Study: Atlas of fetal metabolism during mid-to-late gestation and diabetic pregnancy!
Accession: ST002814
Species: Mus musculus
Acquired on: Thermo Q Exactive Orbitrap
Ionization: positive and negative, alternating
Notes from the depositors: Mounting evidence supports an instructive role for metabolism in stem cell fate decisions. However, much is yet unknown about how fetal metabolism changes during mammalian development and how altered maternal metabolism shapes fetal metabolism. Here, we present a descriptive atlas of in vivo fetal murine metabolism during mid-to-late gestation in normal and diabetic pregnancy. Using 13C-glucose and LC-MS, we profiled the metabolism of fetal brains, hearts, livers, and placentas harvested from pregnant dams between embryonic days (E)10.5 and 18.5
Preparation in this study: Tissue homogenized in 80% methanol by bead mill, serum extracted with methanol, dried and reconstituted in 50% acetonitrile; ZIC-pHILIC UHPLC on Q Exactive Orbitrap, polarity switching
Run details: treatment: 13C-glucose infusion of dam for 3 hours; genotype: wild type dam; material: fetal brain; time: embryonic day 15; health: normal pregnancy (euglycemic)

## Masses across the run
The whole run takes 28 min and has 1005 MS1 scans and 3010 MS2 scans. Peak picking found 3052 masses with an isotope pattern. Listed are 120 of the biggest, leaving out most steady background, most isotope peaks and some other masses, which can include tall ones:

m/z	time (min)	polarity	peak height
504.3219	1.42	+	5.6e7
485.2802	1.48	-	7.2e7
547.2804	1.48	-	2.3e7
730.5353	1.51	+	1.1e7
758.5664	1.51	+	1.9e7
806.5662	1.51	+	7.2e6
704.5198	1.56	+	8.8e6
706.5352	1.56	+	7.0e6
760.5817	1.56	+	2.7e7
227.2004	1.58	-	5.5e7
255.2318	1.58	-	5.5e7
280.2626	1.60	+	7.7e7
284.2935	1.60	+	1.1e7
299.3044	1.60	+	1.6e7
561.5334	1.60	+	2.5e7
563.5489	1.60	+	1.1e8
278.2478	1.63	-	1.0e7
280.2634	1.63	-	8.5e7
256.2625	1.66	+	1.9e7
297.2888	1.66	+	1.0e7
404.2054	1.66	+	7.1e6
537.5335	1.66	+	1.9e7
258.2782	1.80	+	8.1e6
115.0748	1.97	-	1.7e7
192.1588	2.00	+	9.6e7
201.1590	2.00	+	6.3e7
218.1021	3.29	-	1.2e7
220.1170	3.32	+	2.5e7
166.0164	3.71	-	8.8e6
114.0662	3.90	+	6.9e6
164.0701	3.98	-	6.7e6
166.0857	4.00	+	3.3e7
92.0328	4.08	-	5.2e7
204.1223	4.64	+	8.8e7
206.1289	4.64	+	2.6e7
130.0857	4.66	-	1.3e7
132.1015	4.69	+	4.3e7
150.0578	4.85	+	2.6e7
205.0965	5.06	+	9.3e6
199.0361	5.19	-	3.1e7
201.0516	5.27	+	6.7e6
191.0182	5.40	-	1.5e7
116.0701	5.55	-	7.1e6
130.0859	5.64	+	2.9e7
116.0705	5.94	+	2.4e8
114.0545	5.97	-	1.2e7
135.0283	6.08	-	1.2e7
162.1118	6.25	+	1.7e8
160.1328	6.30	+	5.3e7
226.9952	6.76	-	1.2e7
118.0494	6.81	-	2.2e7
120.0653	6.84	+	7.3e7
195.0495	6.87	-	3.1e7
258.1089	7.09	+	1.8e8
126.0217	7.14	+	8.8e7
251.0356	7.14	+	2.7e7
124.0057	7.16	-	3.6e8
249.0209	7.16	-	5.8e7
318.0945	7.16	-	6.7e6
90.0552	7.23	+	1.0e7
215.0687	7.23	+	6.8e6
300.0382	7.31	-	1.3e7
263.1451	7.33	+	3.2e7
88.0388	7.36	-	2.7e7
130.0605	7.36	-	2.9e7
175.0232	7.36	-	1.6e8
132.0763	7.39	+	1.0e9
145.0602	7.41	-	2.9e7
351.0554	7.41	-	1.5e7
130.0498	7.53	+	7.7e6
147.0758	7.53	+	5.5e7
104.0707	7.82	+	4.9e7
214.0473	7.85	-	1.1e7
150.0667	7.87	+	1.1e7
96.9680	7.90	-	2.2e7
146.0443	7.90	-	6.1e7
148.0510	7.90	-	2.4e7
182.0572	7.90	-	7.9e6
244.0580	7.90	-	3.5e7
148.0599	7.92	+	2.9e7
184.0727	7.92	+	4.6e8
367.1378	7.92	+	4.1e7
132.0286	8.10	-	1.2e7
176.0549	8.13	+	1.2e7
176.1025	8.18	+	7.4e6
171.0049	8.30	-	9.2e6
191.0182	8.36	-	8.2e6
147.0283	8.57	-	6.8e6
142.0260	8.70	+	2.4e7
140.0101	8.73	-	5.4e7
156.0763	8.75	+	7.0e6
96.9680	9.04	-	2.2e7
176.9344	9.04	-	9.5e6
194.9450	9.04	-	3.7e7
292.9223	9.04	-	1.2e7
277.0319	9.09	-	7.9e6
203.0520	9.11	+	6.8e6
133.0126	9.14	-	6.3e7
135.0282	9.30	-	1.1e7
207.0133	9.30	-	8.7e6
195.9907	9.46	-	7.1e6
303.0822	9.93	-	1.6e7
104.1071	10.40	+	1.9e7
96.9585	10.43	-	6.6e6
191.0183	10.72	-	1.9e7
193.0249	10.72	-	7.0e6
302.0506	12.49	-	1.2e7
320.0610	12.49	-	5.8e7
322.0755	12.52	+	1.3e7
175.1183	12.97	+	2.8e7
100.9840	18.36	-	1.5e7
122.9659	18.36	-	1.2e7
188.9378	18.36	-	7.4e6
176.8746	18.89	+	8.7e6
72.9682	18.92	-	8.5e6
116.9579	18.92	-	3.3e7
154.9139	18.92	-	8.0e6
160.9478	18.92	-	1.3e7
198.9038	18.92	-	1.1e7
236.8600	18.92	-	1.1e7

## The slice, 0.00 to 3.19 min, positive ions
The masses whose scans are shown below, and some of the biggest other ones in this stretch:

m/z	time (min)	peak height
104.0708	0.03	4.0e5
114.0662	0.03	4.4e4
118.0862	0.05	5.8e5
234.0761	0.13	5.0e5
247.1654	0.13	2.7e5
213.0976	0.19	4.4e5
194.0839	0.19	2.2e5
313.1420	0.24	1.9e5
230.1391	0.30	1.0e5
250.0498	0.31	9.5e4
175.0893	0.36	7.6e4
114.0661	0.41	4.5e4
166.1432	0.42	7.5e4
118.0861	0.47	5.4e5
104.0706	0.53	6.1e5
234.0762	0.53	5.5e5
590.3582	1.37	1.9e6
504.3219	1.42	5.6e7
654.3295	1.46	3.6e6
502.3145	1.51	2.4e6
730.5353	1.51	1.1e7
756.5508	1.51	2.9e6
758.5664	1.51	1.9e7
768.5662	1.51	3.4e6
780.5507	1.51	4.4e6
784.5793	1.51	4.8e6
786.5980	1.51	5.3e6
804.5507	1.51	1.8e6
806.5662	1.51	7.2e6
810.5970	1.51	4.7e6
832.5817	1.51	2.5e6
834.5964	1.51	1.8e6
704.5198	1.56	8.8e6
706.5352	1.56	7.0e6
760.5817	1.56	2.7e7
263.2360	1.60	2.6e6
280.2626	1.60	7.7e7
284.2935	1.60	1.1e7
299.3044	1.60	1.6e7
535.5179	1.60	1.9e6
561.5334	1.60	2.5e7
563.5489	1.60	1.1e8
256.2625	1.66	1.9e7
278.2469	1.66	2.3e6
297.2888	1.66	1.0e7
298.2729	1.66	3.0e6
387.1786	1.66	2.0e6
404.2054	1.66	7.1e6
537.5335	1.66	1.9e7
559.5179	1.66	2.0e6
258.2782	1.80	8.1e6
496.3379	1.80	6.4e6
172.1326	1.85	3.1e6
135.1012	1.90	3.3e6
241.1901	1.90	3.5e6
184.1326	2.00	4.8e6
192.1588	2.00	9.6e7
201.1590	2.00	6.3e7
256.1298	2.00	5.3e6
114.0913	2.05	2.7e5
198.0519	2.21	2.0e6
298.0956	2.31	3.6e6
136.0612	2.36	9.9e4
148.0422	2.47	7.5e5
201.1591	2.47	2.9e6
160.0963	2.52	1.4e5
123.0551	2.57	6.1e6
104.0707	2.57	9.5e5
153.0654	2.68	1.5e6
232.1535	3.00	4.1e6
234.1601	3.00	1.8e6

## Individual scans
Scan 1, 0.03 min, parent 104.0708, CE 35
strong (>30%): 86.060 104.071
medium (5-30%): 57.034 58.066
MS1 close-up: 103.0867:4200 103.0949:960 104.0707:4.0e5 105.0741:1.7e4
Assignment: Tentatively 3-aminoisobutanoic acid, CC(CN)C(=O)O or a related isomer (C4H9NO2, [M+H]+). Estimated probability 0.70.
Possible structures for C4H9NO2 [M+H]+ (probability):
  3-aminoisobutanoic acid, CC(CN)C(=O)O (40%)
  something else (60%)
Annotated peaks:
  57.034 C3H5O+ (loss of CH5NO)
  58.066 C3H8N+ (loss of CH2O2)
  86.060 C4H8NO+ (loss of H2O)
  104.071 C4H10NO2+ precursor

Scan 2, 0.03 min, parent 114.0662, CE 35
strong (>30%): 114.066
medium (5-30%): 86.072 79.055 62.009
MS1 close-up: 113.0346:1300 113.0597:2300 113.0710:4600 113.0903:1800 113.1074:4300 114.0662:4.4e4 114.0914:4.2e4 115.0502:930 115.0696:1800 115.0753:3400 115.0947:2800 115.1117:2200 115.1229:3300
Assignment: Tentative composition C4H8N3O+. A better scan would help confirm this. The spectrum may be mixed.

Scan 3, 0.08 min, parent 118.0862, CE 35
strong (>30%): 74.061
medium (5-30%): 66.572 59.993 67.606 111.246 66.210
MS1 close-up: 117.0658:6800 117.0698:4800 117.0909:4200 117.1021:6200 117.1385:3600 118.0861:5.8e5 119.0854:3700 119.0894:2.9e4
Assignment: Tentative composition C5H12NO2+. Estimated probability 0.51.
Annotated peaks:
  74.061 C3H8NO+ (loss of C2H4O)

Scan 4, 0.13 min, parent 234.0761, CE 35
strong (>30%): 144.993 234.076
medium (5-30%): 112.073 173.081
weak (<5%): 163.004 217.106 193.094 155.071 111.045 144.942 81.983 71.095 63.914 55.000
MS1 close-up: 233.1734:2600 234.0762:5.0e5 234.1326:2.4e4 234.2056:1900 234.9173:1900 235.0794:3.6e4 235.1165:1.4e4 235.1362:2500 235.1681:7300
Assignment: Tentatively C[N+](C)(CCO)CCCS(=O)(=O)[O-] (C7H17NO4S, [M+Na]+). Estimated probability 0.58. Class: Organic sulfonic acids and derivatives.
Possible structures for C7H17NO4S [M+Na]+ (probability):
  C[N+](C)(CCO)CCCS(=O)(=O)[O-] (58%)
  something else (42%)
Annotated peaks:
  112.073 C4H11NNaO+
  144.993 C3H6NaO3S+ (loss of C4H11NO)
  163.004 C3H8NaO4S+ (loss of C4H9N)
  234.076 C7H17NNaO4S+ precursor

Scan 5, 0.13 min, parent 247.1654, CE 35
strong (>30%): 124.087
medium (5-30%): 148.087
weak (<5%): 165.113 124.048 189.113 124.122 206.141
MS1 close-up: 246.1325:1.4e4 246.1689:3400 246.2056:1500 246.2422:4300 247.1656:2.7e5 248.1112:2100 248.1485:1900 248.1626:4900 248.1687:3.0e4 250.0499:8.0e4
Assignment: Tentative composition C12H19N6+. Estimated probability 0.74.
Annotated peaks:
  124.087 C6H10N3+
  148.087 C8H10N3+ (loss of C4H9N3)
  165.113 C8H13N4+ (loss of C4H6N2)

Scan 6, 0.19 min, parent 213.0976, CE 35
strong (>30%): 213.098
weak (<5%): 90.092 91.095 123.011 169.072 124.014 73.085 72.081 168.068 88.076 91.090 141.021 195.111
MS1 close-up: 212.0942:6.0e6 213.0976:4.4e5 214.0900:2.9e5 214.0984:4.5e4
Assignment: Ion formula C7H18NO4S+; adduct and structure open. Estimated probability 0.98. Class: Organic sulfonic acids and derivatives. The selected precursor is its M+1 isotope peak.

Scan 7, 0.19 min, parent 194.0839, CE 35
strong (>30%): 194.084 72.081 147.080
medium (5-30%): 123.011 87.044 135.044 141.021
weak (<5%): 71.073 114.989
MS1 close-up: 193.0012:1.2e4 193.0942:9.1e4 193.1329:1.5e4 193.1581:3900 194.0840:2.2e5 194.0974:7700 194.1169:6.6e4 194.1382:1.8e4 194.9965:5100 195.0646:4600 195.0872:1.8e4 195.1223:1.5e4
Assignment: C7H16NO3S+; most likely C7H17NO4S as [M+H-H2O]+. No structure assigned. A better scan would help confirm this. Estimated probability 0.71.
Possible structures for C7H17NO4S [M+H-H2O]+ (probability):
  3-[2-hydroxypropyl(methyl)amino]propane-1-sulfonic acid, CC(O)CN(C)CCCS(=O)(=O)O (32%)
  something else (68%)
Annotated peaks:
  72.081 C4H10N+
  87.044 C4H7O2+
  123.011 C3H7O3S+ (loss of C4H9N)
  194.084 C7H16NO3S+ precursor

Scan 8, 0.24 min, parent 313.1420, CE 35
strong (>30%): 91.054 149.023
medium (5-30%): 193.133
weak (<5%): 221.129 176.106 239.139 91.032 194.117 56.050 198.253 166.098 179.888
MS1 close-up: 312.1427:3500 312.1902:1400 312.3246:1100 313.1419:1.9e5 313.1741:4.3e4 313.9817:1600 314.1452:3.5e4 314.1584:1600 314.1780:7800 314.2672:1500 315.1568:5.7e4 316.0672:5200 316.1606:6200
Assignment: [M+H]+ of C19H20O4; probably Benzyl butyl phthalate, CCCCOC(=O)c1ccccc1C(=O)OCc1ccccc1 or a near isomer. Estimated probability 0.86. Class: Benzene and substituted derivatives.
Annotated peaks:
  91.054 C7H7+
  149.023 C8H5O3+

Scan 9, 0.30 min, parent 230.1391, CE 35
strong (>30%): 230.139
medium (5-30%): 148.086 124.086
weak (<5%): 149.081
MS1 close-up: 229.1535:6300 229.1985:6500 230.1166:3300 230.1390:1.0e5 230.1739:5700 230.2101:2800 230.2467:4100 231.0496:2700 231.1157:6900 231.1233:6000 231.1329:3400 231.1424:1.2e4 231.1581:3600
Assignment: Tentative composition C12H16N5+. Estimated probability 0.88.
Annotated peaks:
  124.086 C6H10N3+
  148.086 C8H10N3+ (loss of C4H6N2)
  149.081 C7H9N4+ (loss of C5H7N)
  230.139 C12H16N5+ precursor

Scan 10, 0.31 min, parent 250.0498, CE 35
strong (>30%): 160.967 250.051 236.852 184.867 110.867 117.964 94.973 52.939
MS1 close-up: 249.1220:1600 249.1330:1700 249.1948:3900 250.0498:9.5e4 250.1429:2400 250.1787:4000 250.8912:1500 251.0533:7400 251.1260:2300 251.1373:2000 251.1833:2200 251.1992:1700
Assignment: Likely inorganic or metal-containing ion. Estimated probability 0.65.

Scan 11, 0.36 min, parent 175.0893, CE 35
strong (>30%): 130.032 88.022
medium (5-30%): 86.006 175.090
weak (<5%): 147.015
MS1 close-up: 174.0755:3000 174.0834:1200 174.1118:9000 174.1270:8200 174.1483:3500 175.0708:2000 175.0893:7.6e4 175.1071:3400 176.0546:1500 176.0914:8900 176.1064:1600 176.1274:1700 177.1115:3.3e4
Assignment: Tentatively N,N-dimethylmorpholine-4-carbothioamide, CN(C)C(=S)N1CCOCC1 (C7H14N2OS, [M+H]+). Estimated probability 0.59.
Possible structures for C7H14N2OS [M+H]+ (probability):
  N,N-dimethylmorpholine-4-carbothioamide, CN(C)C(=S)N1CCOCC1 (59%)
  something else (41%)
Annotated peaks:
  86.006 C3H4NS+ (loss of C4H11NO)
  88.022 C3H6NS+ (loss of C4H9NO)
  130.032 C5H8NOS+ (loss of C2H7N)
  175.090 C7H15N2OS+ precursor

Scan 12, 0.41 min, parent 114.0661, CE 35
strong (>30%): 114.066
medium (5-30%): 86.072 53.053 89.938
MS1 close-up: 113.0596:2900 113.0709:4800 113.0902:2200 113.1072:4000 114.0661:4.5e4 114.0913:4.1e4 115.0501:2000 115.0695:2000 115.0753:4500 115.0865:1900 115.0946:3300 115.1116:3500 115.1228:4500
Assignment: Ion formula C4H8N3O+; adduct and structure open. A better scan would help confirm this.

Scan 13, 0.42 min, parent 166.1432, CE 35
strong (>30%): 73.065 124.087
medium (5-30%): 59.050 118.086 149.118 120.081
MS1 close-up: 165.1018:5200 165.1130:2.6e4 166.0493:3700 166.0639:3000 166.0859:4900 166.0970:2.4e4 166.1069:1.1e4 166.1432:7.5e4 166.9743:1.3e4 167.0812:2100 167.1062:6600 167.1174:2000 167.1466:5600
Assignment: C7H20NO3+; most likely C7H16O3 as [M+NH4]+. No structure assigned. Estimated probability 0.78. Class: Organooxygen compounds.
Annotated peaks:
  59.050 C3H7O+
  73.065 C4H9O+

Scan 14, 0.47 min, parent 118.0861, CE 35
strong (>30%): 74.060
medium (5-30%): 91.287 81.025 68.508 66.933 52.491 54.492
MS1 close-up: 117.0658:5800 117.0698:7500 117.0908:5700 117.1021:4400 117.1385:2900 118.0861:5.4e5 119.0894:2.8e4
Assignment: Ion formula C5H12NO2+; adduct and structure open. Estimated probability 0.96.
Annotated peaks:
  74.060 C3H8NO+ (loss of C2H4O)

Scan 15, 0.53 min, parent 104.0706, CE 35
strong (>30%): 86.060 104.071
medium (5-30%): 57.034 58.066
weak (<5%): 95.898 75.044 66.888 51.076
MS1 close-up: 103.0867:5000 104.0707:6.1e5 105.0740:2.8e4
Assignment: Tentatively 3-aminoisobutanoic acid, CC(CN)C(=O)O or a related isomer (C4H9NO2, [M+H]+). Estimated probability 0.70.
Possible structures for C4H9NO2 [M+H]+ (probability):
  3-aminoisobutanoic acid, CC(CN)C(=O)O (40%)
  something else (60%)
Annotated peaks:
  57.034 C3H5O+ (loss of CH5NO)
  58.066 C3H8N+ (loss of CH2O2)
  86.060 C4H8NO+ (loss of H2O)
  104.071 C4H10NO2+ precursor

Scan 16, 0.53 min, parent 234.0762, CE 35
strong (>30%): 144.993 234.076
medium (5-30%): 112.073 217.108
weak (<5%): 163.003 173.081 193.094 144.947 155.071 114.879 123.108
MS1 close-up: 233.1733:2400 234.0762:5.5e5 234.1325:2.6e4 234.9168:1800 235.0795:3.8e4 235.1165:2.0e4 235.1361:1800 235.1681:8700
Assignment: Tentatively C[N+](C)(CCO)CCCS(=O)(=O)[O-] (C7H17NO4S, [M+Na]+). Estimated probability 0.58. Class: Organic sulfonic acids and derivatives.
Possible structures for C7H17NO4S [M+Na]+ (probability):
  C[N+](C)(CCO)CCCS(=O)(=O)[O-] (58%)
  something else (42%)
Annotated peaks:
  112.073 C4H11NNaO+
  144.993 C3H6NaO3S+ (loss of C4H11NO)
  163.003 C3H8NaO4S+ (loss of C4H9N)
  234.076 C7H17NNaO4S+ precursor

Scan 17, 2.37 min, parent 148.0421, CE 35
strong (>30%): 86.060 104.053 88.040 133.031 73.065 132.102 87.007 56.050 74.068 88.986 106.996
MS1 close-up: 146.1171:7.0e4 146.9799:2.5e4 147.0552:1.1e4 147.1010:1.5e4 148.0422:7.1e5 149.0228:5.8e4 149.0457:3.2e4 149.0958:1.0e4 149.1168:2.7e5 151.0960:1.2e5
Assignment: Tentative composition C5H10NO2S+. Estimated probability 0.71.
Annotated peaks:
  56.050 C3H6N+ (loss of C2H4O2S)
  73.065 C4H9O+ (loss of CHNOS)
  86.060 C4H8NO+ (loss of CH2OS)
  88.040 C3H6NO2+ (loss of C2H4S)
  104.053 C4H10NS+ (loss of CO2)

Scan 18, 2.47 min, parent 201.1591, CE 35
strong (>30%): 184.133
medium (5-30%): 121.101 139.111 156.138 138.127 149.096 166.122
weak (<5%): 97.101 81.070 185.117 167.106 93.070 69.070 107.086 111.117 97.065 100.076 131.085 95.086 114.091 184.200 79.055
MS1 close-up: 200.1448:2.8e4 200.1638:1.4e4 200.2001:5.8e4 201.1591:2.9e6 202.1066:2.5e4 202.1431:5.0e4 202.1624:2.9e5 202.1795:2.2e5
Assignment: Tentatively decanediamide, NC(=O)CCCCCCCCC(N)=O (C10H20N2O2, [M+H]+). Estimated probability 0.63. Class: Fatty Acyls.
Possible structures for C10H20N2O2 [M+H]+ (probability):
  decanediamide, NC(=O)CCCCCCCCC(N)=O (63%)
  2-methylnonanediamide, CC(CCCCCCC(N)=O)C(N)=O (3%)
  something else (34%)
Annotated peaks:
  81.070 C6H9+
  97.101 C7H13+
  121.101 C9H13+
  138.127 C9H16N+ (loss of CH5NO2)
  139.111 C9H15O+ (loss of CH6N2O)
  156.138 C9H18NO+ (loss of CH3NO)
  166.122 C10H16NO+ (loss of H2O + NH3)
  184.133 C10H18NO2+ (loss of NH3)

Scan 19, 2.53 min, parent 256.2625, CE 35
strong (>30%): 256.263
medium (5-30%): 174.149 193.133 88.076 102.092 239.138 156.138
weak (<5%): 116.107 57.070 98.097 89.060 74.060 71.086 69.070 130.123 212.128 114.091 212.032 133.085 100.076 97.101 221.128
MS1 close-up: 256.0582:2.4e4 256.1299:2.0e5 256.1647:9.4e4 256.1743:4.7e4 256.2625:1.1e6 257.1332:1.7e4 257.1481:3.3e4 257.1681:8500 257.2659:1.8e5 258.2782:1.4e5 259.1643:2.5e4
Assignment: [M+H]+ of C16H33NO; probably Palmitamide, CCCCCCCCCCCCCCCC(N)=O or a near isomer.

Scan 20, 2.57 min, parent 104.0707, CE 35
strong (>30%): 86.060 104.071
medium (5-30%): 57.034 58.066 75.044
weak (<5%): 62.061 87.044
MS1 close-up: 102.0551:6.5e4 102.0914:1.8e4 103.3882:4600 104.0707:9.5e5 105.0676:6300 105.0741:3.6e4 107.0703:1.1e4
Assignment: Tentatively 3-aminoisobutanoic acid, CC(CN)C(=O)O or a related isomer (C4H9NO2, [M+H]+). Estimated probability 0.70.
Possible structures for C4H9NO2 [M+H]+ (probability):
  3-aminoisobutanoic acid, CC(CN)C(=O)O (40%)
  something else (60%)
Annotated peaks:
  57.034 C3H5O+ (loss of CH5NO)
  58.066 C3H8N+ (loss of CH2O2)
  75.044 C3H7O2+ (loss of CH3N)
  86.060 C4H8NO+ (loss of H2O)
  104.071 C4H10NO2+ precursor

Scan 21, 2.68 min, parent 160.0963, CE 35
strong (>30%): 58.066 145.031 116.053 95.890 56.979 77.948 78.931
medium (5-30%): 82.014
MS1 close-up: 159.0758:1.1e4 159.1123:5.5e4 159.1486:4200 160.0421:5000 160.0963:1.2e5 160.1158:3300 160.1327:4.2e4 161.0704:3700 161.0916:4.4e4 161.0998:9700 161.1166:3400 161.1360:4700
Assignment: Tentative composition C7H14NO3+. Much of the strong signal is not assigned to this ion.

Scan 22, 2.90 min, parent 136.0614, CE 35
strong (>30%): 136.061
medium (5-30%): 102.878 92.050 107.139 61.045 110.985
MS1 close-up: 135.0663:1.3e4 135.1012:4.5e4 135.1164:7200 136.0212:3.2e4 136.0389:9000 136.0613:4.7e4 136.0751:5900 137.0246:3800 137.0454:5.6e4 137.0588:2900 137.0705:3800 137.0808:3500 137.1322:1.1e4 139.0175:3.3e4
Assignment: Tentative composition C5H6N5+. The spectrum may be mixed.

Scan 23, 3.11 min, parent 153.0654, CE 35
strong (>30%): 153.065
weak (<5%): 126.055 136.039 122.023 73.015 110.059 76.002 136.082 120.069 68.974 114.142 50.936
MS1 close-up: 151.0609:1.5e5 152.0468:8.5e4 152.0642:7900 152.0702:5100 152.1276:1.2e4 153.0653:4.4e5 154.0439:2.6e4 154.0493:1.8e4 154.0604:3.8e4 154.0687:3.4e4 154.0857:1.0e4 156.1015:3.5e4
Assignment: Tentative composition C7H9N2O2+. Estimated probability 0.84.
Possible structures for C7H8N2O2 [M+H]+ (probability):
  N1-Methyl-2-pyridone-5-carboxamide, Cn1cc(C(N)=O)ccc1=O (6%)
  5-methyl-6-oxo-1H-pyridine-3-carboxamide, Cc1cc(C(N)=O)c[nH]c1=O (5%)
  5-hydroxy-6-methylpyridine-3-carboxamide, Cc1ncc(C(N)=O)cc1O (in silico) (3%)
  something else (86%)
Annotated peaks:
  110.059 C6H8NO+ (loss of HNCO)
  122.023 C6H4NO2+ (loss of CH5N)
  126.055 C6H8NO2+ (loss of HCN)
  136.039 C7H6NO2+ (loss of NH3)
  153.065 C7H9N2O2+ precursor

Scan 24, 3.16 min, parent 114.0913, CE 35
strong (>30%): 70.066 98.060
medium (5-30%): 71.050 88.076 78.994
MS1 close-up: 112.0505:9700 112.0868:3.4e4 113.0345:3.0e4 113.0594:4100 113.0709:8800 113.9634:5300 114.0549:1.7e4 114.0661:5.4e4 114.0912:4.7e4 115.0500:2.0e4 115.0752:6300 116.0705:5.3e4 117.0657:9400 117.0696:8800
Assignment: C6H12NO+; most likely C6H11NO as [M+H]+. No structure assigned. Estimated probability 0.77. The spectrum may be mixed.
Possible structures for C6H11NO [M+H]+ (probability):
  2,4,5-trimethyl-2,5-dihydro-1,3-oxazole, CC1=NC(C)OC1C (26%)
  something else (74%)
Annotated peaks:
  70.066 C4H8N+ (loss of C2H4O)
  71.050 C4H7O+ (loss of C2H5N)
  88.076 C4H10NO+ (loss of C2H2)
  98.060 C5H8NO+ (loss of CH4)

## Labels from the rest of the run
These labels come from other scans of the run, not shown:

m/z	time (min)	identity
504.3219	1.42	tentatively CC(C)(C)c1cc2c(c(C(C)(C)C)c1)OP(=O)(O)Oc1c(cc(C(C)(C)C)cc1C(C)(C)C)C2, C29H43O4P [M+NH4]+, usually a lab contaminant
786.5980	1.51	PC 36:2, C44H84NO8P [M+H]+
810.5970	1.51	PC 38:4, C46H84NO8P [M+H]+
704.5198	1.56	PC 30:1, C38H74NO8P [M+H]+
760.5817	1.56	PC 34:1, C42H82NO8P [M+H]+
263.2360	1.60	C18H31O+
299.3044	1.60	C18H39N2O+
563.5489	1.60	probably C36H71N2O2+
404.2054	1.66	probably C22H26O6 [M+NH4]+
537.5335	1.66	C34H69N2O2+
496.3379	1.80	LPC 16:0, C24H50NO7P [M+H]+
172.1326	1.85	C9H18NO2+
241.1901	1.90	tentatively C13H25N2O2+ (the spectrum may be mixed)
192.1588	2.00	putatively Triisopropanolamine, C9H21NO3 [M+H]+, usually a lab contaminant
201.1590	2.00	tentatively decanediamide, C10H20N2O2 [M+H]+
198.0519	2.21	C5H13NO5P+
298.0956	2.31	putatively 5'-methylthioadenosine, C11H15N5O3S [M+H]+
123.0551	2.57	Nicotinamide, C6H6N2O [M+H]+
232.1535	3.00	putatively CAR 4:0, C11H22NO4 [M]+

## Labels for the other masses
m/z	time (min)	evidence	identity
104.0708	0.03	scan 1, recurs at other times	tentatively 3-aminoisobutanoic acid or an isomer, C4H9NO2 [M+H]+ (perhaps background, or a peak's tail)
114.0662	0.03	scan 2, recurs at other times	tentatively C4H8N3O+ (the spectrum may be mixed) (perhaps background, or a peak's tail)
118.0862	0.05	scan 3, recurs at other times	tentatively C5H12NO2+ (perhaps background, or a peak's tail)
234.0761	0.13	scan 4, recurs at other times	tentatively C[N+](C)(CCO)CCCS(=O)(=O)[O-], C7H17NO4S [M+Na]+, usually a lab contaminant (perhaps background, or a peak's tail)
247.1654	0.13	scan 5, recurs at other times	tentatively C12H19N6+ (perhaps background, or a peak's tail)
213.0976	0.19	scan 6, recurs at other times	perhaps an isotope peak of C7H18NO4S+ (perhaps background, or a peak's tail)
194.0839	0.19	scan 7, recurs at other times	probably C7H17NO4S [M+H-H2O]+ (perhaps background, or a peak's tail)
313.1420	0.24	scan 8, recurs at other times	likely Benzyl butyl phthalate or an isomer, C19H20O4 [M+H]+, usually a lab contaminant (perhaps background, or a peak's tail)
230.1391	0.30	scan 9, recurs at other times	tentatively C12H16N5+ (perhaps background, or a peak's tail)
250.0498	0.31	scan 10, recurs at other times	probably an inorganic or metal-containing ion (perhaps background, or a peak's tail)
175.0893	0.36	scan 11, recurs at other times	tentatively N,N-dimethylmorpholine-4-carbothioamide, C7H14N2OS [M+H]+ (perhaps background, or a peak's tail)
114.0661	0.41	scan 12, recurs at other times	probably C4H8N3O+ (perhaps background, or a peak's tail)
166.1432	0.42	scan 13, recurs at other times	probably C7H16O3 [M+NH4]+ (perhaps background, or a peak's tail)
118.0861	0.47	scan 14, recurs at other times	C5H12NO2+ (perhaps background, or a peak's tail)
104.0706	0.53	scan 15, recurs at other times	tentatively 3-aminoisobutanoic acid or an isomer, C4H9NO2 [M+H]+ (perhaps background, or a peak's tail)
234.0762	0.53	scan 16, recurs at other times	tentatively C[N+](C)(CCO)CCCS(=O)(=O)[O-], C7H17NO4S [M+Na]+, usually a lab contaminant (perhaps background, or a peak's tail)
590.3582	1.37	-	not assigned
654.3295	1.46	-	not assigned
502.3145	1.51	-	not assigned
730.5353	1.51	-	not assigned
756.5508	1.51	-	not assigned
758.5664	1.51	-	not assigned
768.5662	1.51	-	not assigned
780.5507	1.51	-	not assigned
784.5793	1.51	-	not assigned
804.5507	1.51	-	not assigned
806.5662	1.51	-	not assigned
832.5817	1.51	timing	probably [M+Na]+ of the molecule that gives 810.5970 (PC 38:4)
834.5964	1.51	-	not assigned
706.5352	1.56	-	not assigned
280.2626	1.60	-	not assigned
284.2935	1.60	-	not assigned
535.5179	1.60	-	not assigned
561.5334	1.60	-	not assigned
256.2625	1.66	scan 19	likely Palmitamide or an isomer, C16H33NO [M+H]+, usually a lab contaminant
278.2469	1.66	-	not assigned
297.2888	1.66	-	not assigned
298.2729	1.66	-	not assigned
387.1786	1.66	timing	probably [M+H]+ of the molecule that gives 404.2054 (C22H26O6)
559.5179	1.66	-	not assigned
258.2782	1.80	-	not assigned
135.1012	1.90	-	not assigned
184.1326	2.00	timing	probably [M+H-NH3]+ of the molecule that gives 201.1590 (tentatively decanediamide)
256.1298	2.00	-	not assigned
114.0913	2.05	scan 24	probably C6H11NO [M+H]+ (the spectrum may be mixed)
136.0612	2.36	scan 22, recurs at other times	tentatively C5H6N5+ (the spectrum may be mixed) (perhaps background, or a peak's tail)
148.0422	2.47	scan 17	tentatively C5H10NO2S+
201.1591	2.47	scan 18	tentatively decanediamide, C10H20N2O2 [M+H]+
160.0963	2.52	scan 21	tentatively C7H14NO3+ (the spectrum may be mixed)
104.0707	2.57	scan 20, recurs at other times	tentatively 3-aminoisobutanoic acid or an isomer, C4H9NO2 [M+H]+ (perhaps background, or a peak's tail)
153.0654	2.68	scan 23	tentatively C7H9N2O2+
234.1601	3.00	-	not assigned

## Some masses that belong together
- At 1.51 min, 2 masses probably come from one molecule, PC 38:4 (C46H84NO8P): 810.5970 [M+H]+ and 832.5817 [M+Na]+.
- At 1.66 min, 2 masses probably come from one molecule, C22H26O6: 404.2054 [M+NH4]+ and 387.1786 [M+H]+.
- At 2.00 min, 2 masses probably come from one molecule, tentatively decanediamide (C10H20N2O2): 201.1590 [M+H]+ and 184.1326 [M+H-NH3]+.